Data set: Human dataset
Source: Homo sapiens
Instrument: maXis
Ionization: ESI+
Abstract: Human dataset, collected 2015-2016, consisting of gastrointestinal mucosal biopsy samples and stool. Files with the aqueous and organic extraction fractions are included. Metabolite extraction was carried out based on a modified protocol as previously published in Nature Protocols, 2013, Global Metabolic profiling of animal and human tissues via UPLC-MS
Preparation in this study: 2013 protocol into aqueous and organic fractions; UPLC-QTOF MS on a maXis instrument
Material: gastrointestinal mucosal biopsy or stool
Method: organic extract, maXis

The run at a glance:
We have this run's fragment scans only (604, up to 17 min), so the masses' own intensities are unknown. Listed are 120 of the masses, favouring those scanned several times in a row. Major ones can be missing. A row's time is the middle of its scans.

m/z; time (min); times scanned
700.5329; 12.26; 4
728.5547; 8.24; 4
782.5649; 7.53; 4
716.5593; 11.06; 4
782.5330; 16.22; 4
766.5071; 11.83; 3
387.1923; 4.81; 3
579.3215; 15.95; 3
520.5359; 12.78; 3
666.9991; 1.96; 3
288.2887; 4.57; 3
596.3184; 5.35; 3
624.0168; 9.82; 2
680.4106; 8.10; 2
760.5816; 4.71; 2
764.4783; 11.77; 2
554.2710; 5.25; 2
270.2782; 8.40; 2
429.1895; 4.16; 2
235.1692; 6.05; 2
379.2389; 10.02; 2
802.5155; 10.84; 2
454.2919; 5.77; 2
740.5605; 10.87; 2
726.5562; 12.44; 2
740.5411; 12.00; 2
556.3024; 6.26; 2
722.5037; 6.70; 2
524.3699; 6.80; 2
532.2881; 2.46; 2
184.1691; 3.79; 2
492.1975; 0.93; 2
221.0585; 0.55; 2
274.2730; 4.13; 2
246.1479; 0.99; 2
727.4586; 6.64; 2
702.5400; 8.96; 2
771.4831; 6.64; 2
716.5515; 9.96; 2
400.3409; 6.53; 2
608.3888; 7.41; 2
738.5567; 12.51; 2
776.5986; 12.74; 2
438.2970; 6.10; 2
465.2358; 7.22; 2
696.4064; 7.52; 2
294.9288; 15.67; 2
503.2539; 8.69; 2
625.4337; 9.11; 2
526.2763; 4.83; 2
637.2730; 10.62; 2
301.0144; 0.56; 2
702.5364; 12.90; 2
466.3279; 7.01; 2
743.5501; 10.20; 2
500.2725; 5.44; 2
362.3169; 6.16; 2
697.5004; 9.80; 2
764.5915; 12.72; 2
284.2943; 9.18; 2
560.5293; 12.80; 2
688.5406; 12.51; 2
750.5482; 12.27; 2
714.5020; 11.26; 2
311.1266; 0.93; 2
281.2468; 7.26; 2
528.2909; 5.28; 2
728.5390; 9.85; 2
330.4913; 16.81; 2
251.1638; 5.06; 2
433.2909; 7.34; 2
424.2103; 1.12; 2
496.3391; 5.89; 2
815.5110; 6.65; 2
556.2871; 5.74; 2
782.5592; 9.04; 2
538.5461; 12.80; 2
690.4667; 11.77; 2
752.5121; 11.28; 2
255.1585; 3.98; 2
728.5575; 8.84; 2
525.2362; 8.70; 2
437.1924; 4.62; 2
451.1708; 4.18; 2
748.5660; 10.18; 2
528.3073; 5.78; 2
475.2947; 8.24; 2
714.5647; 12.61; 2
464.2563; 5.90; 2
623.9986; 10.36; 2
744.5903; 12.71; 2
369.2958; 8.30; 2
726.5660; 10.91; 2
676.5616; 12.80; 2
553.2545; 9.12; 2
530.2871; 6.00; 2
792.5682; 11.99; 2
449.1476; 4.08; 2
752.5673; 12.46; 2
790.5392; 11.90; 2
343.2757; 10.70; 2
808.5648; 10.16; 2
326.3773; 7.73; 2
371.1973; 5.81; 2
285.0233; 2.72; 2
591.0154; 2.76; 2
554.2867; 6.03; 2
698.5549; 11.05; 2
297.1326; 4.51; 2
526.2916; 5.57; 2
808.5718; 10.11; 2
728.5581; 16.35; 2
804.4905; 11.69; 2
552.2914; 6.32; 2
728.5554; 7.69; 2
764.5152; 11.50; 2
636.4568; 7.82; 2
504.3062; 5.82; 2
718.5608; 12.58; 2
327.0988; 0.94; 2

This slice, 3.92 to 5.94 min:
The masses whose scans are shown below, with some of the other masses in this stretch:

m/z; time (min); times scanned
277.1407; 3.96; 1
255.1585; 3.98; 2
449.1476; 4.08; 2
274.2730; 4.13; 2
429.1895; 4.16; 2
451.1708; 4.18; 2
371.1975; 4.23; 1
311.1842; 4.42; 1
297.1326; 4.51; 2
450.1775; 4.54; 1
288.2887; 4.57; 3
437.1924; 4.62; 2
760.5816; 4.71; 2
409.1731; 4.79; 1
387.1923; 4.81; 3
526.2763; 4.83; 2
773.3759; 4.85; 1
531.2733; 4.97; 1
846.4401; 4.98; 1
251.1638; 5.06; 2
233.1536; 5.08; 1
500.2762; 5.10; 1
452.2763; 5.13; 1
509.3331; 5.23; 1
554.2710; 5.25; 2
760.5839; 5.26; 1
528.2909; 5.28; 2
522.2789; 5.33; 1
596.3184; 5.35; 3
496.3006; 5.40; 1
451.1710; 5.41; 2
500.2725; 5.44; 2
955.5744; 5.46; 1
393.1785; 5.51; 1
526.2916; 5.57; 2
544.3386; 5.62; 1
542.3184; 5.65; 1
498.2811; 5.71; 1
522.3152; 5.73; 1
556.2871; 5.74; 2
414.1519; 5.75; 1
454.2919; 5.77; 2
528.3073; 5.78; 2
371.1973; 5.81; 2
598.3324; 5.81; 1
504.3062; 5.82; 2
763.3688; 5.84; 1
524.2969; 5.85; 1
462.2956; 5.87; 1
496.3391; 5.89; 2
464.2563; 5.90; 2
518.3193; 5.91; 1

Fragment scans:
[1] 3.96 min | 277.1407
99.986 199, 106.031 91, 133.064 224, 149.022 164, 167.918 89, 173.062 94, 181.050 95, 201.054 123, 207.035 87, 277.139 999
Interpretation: The ion is C14H22NaO4+. Another ion of the same compound would help confirm this.

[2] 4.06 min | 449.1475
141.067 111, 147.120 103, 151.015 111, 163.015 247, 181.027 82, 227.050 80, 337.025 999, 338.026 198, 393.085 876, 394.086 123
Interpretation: Precursor loses C4H8 to 393.085. Formula candidates: C20H25N4O6S+ 0.13.

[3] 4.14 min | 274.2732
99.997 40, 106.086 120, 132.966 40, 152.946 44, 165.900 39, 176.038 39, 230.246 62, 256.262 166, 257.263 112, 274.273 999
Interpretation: The ion is C16H36NO2+.

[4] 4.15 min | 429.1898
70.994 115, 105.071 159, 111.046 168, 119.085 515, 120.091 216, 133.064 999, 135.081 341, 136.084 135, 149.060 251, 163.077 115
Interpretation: The ion is C24H29O7+. A better scan would help confirm this. Confidence 0.92.
Assigned peaks:
- 119.085 C9H11+
- 133.064 C9H9O+
- 135.081 C9H11O+
- 149.060 C9H9O2+

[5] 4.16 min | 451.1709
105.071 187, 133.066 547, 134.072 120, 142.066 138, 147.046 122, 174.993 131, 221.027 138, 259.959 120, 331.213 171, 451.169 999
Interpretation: Tentative composition C24H28NaO7+. Another ion of the same compound would help confirm this. Much of the strong signal is not assigned to this ion.

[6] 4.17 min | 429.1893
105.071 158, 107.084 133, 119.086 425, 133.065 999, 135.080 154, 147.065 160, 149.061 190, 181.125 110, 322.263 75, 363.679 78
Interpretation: Tentative composition C24H29O7+. Confidence 0.80.
Assigned peaks:
- 105.071 C8H9+
- 107.084 C8H11+
- 119.086 C9H11+
- 133.065 C9H9O+
- 135.080 C9H11O+
- 147.065 C6H11O4+

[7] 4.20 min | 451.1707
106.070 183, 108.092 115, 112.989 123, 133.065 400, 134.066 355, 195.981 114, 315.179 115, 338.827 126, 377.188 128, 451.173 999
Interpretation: Tentative composition C24H28NaO7+. Another ion of the same compound would help confirm this. Much of the strong signal is not assigned to this ion.

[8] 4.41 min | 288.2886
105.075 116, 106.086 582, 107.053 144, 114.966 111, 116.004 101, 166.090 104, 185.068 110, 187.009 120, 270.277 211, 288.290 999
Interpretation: Tentative composition C17H38NO2+.

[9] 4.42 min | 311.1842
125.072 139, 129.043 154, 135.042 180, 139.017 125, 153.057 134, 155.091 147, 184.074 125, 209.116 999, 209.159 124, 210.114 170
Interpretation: The ion is C17H27O5+. A better scan would help confirm this. Much of the strong signal is not assigned to this ion.

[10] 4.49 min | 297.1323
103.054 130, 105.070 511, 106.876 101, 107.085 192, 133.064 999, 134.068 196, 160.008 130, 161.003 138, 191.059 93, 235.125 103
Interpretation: Likely formula C15H20O6 ([M+H]+, ion C15H21O6+). A better scan would help confirm this. Confidence 0.70.
Assigned peaks:
- 103.054 C8H7+
- 105.070 C8H9+
- 107.085 C8H11+
- 133.064 C9H9O+

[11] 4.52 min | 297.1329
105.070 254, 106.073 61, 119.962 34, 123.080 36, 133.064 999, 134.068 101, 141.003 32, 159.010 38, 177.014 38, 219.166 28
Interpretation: Likely formula C15H20O6 ([M+H]+, ion C15H21O6+). A better scan would help confirm this. Confidence 0.72.
Assigned peaks:
- 105.070 C8H9+
- 133.064 C9H9O+

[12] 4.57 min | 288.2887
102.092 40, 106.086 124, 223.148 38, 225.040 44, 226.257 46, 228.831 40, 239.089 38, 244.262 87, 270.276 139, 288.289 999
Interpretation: The ion is C17H38NO2+.

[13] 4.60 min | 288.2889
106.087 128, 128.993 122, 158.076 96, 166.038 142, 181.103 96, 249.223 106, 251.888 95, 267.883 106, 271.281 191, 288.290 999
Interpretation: Tentative composition C17H38NO2+.

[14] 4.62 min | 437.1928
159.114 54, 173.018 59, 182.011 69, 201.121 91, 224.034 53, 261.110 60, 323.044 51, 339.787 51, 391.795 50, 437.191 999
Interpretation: Tentative composition C24H30NaO6+. A better scan would help confirm this.

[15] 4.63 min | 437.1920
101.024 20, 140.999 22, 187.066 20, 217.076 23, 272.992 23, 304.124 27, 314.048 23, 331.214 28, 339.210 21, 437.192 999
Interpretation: Tentative composition C24H30NaO6+. A better scan would help confirm this.

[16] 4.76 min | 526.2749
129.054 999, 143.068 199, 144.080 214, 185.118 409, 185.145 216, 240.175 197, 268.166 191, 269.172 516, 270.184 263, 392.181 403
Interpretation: Unknown.

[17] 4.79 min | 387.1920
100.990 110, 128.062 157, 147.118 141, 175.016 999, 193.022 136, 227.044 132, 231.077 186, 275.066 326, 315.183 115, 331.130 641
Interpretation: Tentative composition C21H27N2O5+. A better scan would help confirm this. Confidence 0.69.
Assigned peaks:
- 227.044 C12H7N2O3+
- 231.077 C12H11N2O3+
- 275.066 C13H11N2O5+
- 331.130 C17H19N2O5+ (C4H8 lost)

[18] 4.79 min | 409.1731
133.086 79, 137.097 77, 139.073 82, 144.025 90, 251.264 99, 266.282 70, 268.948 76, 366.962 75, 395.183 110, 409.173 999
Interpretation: Tentative composition C21H26N2NaO5+. Another ion of the same compound would help confirm this.

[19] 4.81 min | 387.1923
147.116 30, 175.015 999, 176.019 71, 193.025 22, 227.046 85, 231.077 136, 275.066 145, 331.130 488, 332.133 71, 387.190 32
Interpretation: Tentative composition C19H32O6P+. Confidence 0.66.
Assigned peaks:
- 175.015 C6H8O4P+
- 227.046 C10H12O4P+
- 231.077 C10H16O4P+
- 275.066 C11H16O6P+
- 331.130 C15H24O6P+ (C4H8 lost)
- 387.190 C19H32O6P+ (precursor)
Structure candidates for C19H31O6P [M+H]+, most likely first:
- CC(C)(C)c1ccc(OP2(=O)OCC(CO)(CO)CO2)c(C(C)(C)C)c1 (in silico): 0.18
- something else: 0.82

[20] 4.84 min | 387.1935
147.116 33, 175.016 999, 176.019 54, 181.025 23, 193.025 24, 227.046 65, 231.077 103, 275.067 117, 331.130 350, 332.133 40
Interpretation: Tentative composition C19H32O6P+. Confidence 0.66.
Assigned peaks:
- 175.016 C6H8O4P+
- 227.046 C10H12O4P+
- 231.077 C10H16O4P+
- 275.067 C11H16O6P+
- 331.130 C15H24O6P+ (C4H8 lost)
Structure candidates for C19H31O6P [M+H]+, most likely first:
- CC(C)(C)c1ccc(OP2(=O)OCC(CO)(CO)CO2)c(C(C)(C)C)c1 (in silico): 0.18
- something else: 0.82

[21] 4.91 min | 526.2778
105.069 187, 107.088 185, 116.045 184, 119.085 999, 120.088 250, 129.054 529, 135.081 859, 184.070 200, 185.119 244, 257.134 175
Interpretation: Small ions: 135.081 C9H11O+, 119.085 C9H11+.

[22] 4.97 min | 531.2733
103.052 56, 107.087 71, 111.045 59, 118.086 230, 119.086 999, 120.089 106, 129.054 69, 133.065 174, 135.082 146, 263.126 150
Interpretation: Small ions: 119.086 C9H11+, 118.086 C5H12NO2+, 111.045 C6H7O2+.

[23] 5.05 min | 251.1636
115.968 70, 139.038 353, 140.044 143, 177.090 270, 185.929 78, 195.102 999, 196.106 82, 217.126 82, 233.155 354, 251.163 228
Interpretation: Likely formula C15H22O3 ([M+H]+, ion C15H23O3+). A better scan would help confirm this. Confidence 0.76.
Assigned peaks:
- 139.038 C7H7O3+
- 177.090 C11H13O2+ (C4H10O lost)
- 195.102 C11H15O3+ (C4H8 lost)
- 251.163 C15H23O3+ (precursor)

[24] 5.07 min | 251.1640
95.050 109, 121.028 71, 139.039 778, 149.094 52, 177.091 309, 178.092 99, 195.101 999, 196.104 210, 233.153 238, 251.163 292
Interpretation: [M+H]+ of C15H22O3, probably 3,5-Di-Tert-Butyl-4-Hydroxybenzoic Acid, CC(C)(C)c1cc(C(=O)O)cc(C(C)(C)C)c1O. Confidence 0.70. Class: Benzene and substituted derivatives.
Assigned peaks:
- 95.050 C6H7O+
- 121.028 C7H5O2+
- 139.039 C7H7O3+
- 177.091 C11H13O2+ (C4H10O lost)
- 195.101 C11H15O3+ from *c1cc(C(=O)O)cc(C(C)(C)C)c1O
- 233.153 C15H21O2+ (H2O lost)
- 251.163 C15H23O3+ (precursor)
Structure candidates for C15H22O3 [M+H]+, most likely first:
- 3,5-Di-Tert-Butyl-4-Hydroxybenzoic Acid, CC(C)(C)c1cc(C(=O)O)cc(C(C)(C)C)c1O: 0.70
- something else: 0.30

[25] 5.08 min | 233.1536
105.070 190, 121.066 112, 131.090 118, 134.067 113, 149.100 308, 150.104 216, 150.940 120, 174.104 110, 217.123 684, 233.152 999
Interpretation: The ion is C15H21O2+.

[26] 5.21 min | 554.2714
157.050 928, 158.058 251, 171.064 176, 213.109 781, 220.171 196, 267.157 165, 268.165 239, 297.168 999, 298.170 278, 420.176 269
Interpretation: No confident match or formula.

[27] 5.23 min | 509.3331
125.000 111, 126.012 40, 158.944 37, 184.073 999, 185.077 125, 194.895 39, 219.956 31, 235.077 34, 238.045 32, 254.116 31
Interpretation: Likely formula C24H49N2O7P ([M+H]+, ion C24H50N2O7P+). Confidence 0.73.
Assigned peaks:
- 125.000 C2H6O4P+
Structure candidates for C24H49N2O7P [M+H]+, most likely first:
- CCCCCCCCCCCCCCCC(=O)NC(COP(=O)([O-])OCC[N+](C)(C)C)C(=O)O: 0.39
- something else: 0.61

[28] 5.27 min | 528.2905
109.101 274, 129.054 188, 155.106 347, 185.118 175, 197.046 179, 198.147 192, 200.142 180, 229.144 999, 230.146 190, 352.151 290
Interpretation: Small ions: 109.101 C8H13+.

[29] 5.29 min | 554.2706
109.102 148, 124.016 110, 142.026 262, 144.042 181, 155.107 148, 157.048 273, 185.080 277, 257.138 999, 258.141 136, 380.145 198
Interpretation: Small ions: 109.102 C8H13+.

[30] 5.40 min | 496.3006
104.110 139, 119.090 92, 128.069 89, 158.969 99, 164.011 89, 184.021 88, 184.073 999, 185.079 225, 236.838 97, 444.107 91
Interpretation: A weak lead: PC 15:0, C23H46NO8P, [M+H]+. Confidence 0.58.
Assigned peaks:
- 128.069 C6H10NO2+
- 158.969 CH4O7P+
- 164.011 C4H7NO4P+

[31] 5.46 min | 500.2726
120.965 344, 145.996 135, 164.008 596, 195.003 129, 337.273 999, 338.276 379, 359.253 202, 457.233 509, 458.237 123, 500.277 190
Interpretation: Likely the lipid LPE 18:2 (C23H44NO7P, [M+Na]+). Confidence 0.87.
Assigned peaks:
- 145.996 C2H6NNaO3P+
- 164.008 C2H8NNaO4P+
- 195.003 C3H9NaO6P+
- 359.253 C21H36NaO3+
- 457.233 C21H39NaO7P+ (C2H5N lost)
- 500.277 C23H44NNaO7P+ (precursor)

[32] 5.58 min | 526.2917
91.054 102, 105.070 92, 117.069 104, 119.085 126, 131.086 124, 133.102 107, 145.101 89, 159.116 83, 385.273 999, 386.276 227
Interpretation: LPE 22:6, C27H44NO7P, [M+H]+; lysophosphatidylethanolamine by its class-specific fragments.
Assigned peaks:
- 91.054 C7H7+
- 105.070 C8H9+
- 117.069 C9H9+
- 119.085 C9H11+
- 131.086 C10H11+
- 133.102 C10H13+
- 145.101 C11H13+
- 159.116 C12H15+
- 385.273 C25H37O3+

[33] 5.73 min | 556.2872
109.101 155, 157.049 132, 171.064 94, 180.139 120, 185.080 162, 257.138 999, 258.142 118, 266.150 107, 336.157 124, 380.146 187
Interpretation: Small ions: 109.101 C8H13+. Formula candidates: C29H43NNaO8+ 0.12.

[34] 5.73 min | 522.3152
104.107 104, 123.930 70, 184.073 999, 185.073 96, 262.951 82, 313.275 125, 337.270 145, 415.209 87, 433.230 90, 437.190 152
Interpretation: Tentative composition C25H49NO8P+. A better scan would help confirm this. Confidence 0.76.
Assigned peaks:
- 104.107 C5H14NO+
- 313.275 C19H37O3+

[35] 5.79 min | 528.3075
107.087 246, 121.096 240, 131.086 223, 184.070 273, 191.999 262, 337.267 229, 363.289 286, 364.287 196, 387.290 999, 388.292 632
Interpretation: Tentative composition C27H47NO7P+.

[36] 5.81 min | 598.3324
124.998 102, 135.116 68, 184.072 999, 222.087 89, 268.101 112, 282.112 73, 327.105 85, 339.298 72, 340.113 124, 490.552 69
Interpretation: Tentative composition C27H53NO11P+. Another ion of the same compound would help confirm this. Confidence 0.56.
Assigned peaks:
- 135.116 C10H15+
- 222.087 C8H17NO4P+
- 268.101 C9H18NO8+
- 327.105 C15H19O8+
- 340.113 C12H23NO8P+

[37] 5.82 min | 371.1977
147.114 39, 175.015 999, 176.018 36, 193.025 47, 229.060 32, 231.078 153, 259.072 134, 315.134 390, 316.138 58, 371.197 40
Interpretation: Likely formula C19H31O5P ([M+H]+, ion C19H32O5P+). Confidence 0.75.
Assigned peaks:
- 175.015 C6H8O4P+
- 193.025 C6H10O5P+
- 231.078 C10H16O4P+
- 259.072 C11H16O5P+
- 315.134 C15H24O5P+ (C4H8 lost)
- 371.197 C19H32O5P+ (precursor)
Structure candidates for C19H31O5P [M+H]+, most likely first:
- CC1(CO)COP(=O)(Oc2ccc(C(C)(C)C)cc2C(C)(C)C)OC1 (in silico): 0.15
- something else: 0.85

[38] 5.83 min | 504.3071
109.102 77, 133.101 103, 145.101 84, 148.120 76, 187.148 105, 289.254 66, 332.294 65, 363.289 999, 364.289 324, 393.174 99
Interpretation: LPE 20:3, C25H46NO7P, [M+H]+; lysophosphatidylethanolamine by its class-specific fragments.
Assigned peaks:
- 109.102 C8H13+
- 133.101 C10H13+
- 145.101 C11H13+
- 187.148 C14H19+
- 289.254 C20H33O+
- 332.294 C22H38NO+
- 363.289 C23H39O3+

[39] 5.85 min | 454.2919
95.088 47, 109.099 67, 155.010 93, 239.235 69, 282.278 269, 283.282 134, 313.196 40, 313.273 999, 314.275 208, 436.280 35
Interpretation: Level 3: LPE 16:0 | C21H44NO7P | [M+H]+.
Assigned peaks:
- 155.010 C3H8O5P+
- 239.235 C16H31O+
- 282.278 C18H36NO+
- 313.273 C19H37O3+

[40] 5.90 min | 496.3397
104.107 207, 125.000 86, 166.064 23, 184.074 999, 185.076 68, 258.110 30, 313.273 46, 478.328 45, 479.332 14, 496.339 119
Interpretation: Level 3: LPC 16:0 | C24H50NO7P | [M+H]+.
Assigned peaks:
- 104.107 C5H14NO+
- 125.000 C2H6O4P+
- 313.273 C19H37O3+
- 478.328 C24H49NO6P+ (H2O lost)
- 496.339 C24H51NO7P+ (precursor)

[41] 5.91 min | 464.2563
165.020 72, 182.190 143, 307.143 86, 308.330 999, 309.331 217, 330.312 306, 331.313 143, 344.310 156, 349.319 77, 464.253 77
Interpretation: No confident match or formula.

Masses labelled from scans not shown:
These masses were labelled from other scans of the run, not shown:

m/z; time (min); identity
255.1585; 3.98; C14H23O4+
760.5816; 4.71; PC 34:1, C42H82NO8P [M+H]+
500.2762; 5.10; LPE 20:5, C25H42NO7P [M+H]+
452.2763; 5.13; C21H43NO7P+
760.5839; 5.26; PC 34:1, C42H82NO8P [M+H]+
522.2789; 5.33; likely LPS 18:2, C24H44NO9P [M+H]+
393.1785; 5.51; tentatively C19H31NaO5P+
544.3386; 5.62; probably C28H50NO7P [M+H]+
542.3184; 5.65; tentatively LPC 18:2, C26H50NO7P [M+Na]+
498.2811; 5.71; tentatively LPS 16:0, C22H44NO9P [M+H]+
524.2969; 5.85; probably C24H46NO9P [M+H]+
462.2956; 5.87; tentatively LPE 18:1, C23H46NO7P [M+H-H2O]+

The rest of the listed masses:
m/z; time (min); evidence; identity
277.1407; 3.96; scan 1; probably C14H22NaO4+
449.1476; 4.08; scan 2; no label
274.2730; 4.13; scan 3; probably C16H36NO2+
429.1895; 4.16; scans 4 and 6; probably C24H29O7+
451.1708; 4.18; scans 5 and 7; tentatively C24H28NaO7+ (the spectrum may be mixed)
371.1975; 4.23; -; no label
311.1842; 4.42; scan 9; probably C17H27O5+ (the spectrum may be mixed)
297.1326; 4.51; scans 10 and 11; probably C15H20O6 [M+H]+
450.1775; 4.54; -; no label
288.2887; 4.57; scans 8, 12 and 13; tentatively C17H38NO2+
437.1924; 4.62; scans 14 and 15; tentatively C24H30NaO6+
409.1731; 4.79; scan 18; tentatively C21H26N2NaO5+
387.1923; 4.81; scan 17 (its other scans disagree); tentatively C21H27N2O5+
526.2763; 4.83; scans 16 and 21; no label
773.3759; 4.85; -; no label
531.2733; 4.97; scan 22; no label
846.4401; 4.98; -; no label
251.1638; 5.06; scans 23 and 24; likely 3,5-Di-Tert-Butyl-4-Hydroxybenzoic Acid, C15H22O3 [M+H]+, usually a lab contaminant
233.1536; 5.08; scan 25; probably C15H21O2+
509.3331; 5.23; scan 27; probably C24H49N2O7P [M+H]+
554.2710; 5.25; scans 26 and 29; no label
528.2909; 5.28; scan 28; no label
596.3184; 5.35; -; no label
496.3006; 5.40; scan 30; tentatively PC 15:0, C23H46NO8P [M+H]+
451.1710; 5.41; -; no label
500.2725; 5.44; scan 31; likely LPE 18:2, C23H44NO7P [M+Na]+
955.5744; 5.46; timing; probably [2M+H]+ of the molecule that gives 500.2725 (likely LPE 18:2)
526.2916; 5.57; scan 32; LPE 22:6, C27H44NO7P [M+H]+
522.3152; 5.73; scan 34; tentatively C25H49NO8P+
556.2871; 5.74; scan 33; no label
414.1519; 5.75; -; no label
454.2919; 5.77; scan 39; LPE 16:0, C21H44NO7P [M+H]+
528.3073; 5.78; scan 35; tentatively C27H47NO7P+
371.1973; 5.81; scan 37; probably C19H31O5P [M+H]+
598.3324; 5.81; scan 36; tentatively C27H53NO11P+
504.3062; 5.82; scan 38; LPE 20:3, C25H46NO7P [M+H]+
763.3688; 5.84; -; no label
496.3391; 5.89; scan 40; LPC 16:0, C24H50NO7P [M+H]+
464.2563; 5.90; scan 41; no label
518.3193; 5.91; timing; probably [M+Na]+ of the molecule that gives 496.3391 (LPC 16:0)

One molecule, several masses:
- At 5.44 min, 2 masses probably come from one molecule, likely LPE 18:2 (C23H44NO7P): 500.2725 [M+Na]+ and 955.5744 [2M+H]+.
- At 5.89 min, 2 masses probably come from one molecule, LPC 16:0 (C24H50NO7P): 496.3391 [M+H]+ and 518.3193 [M+Na]+.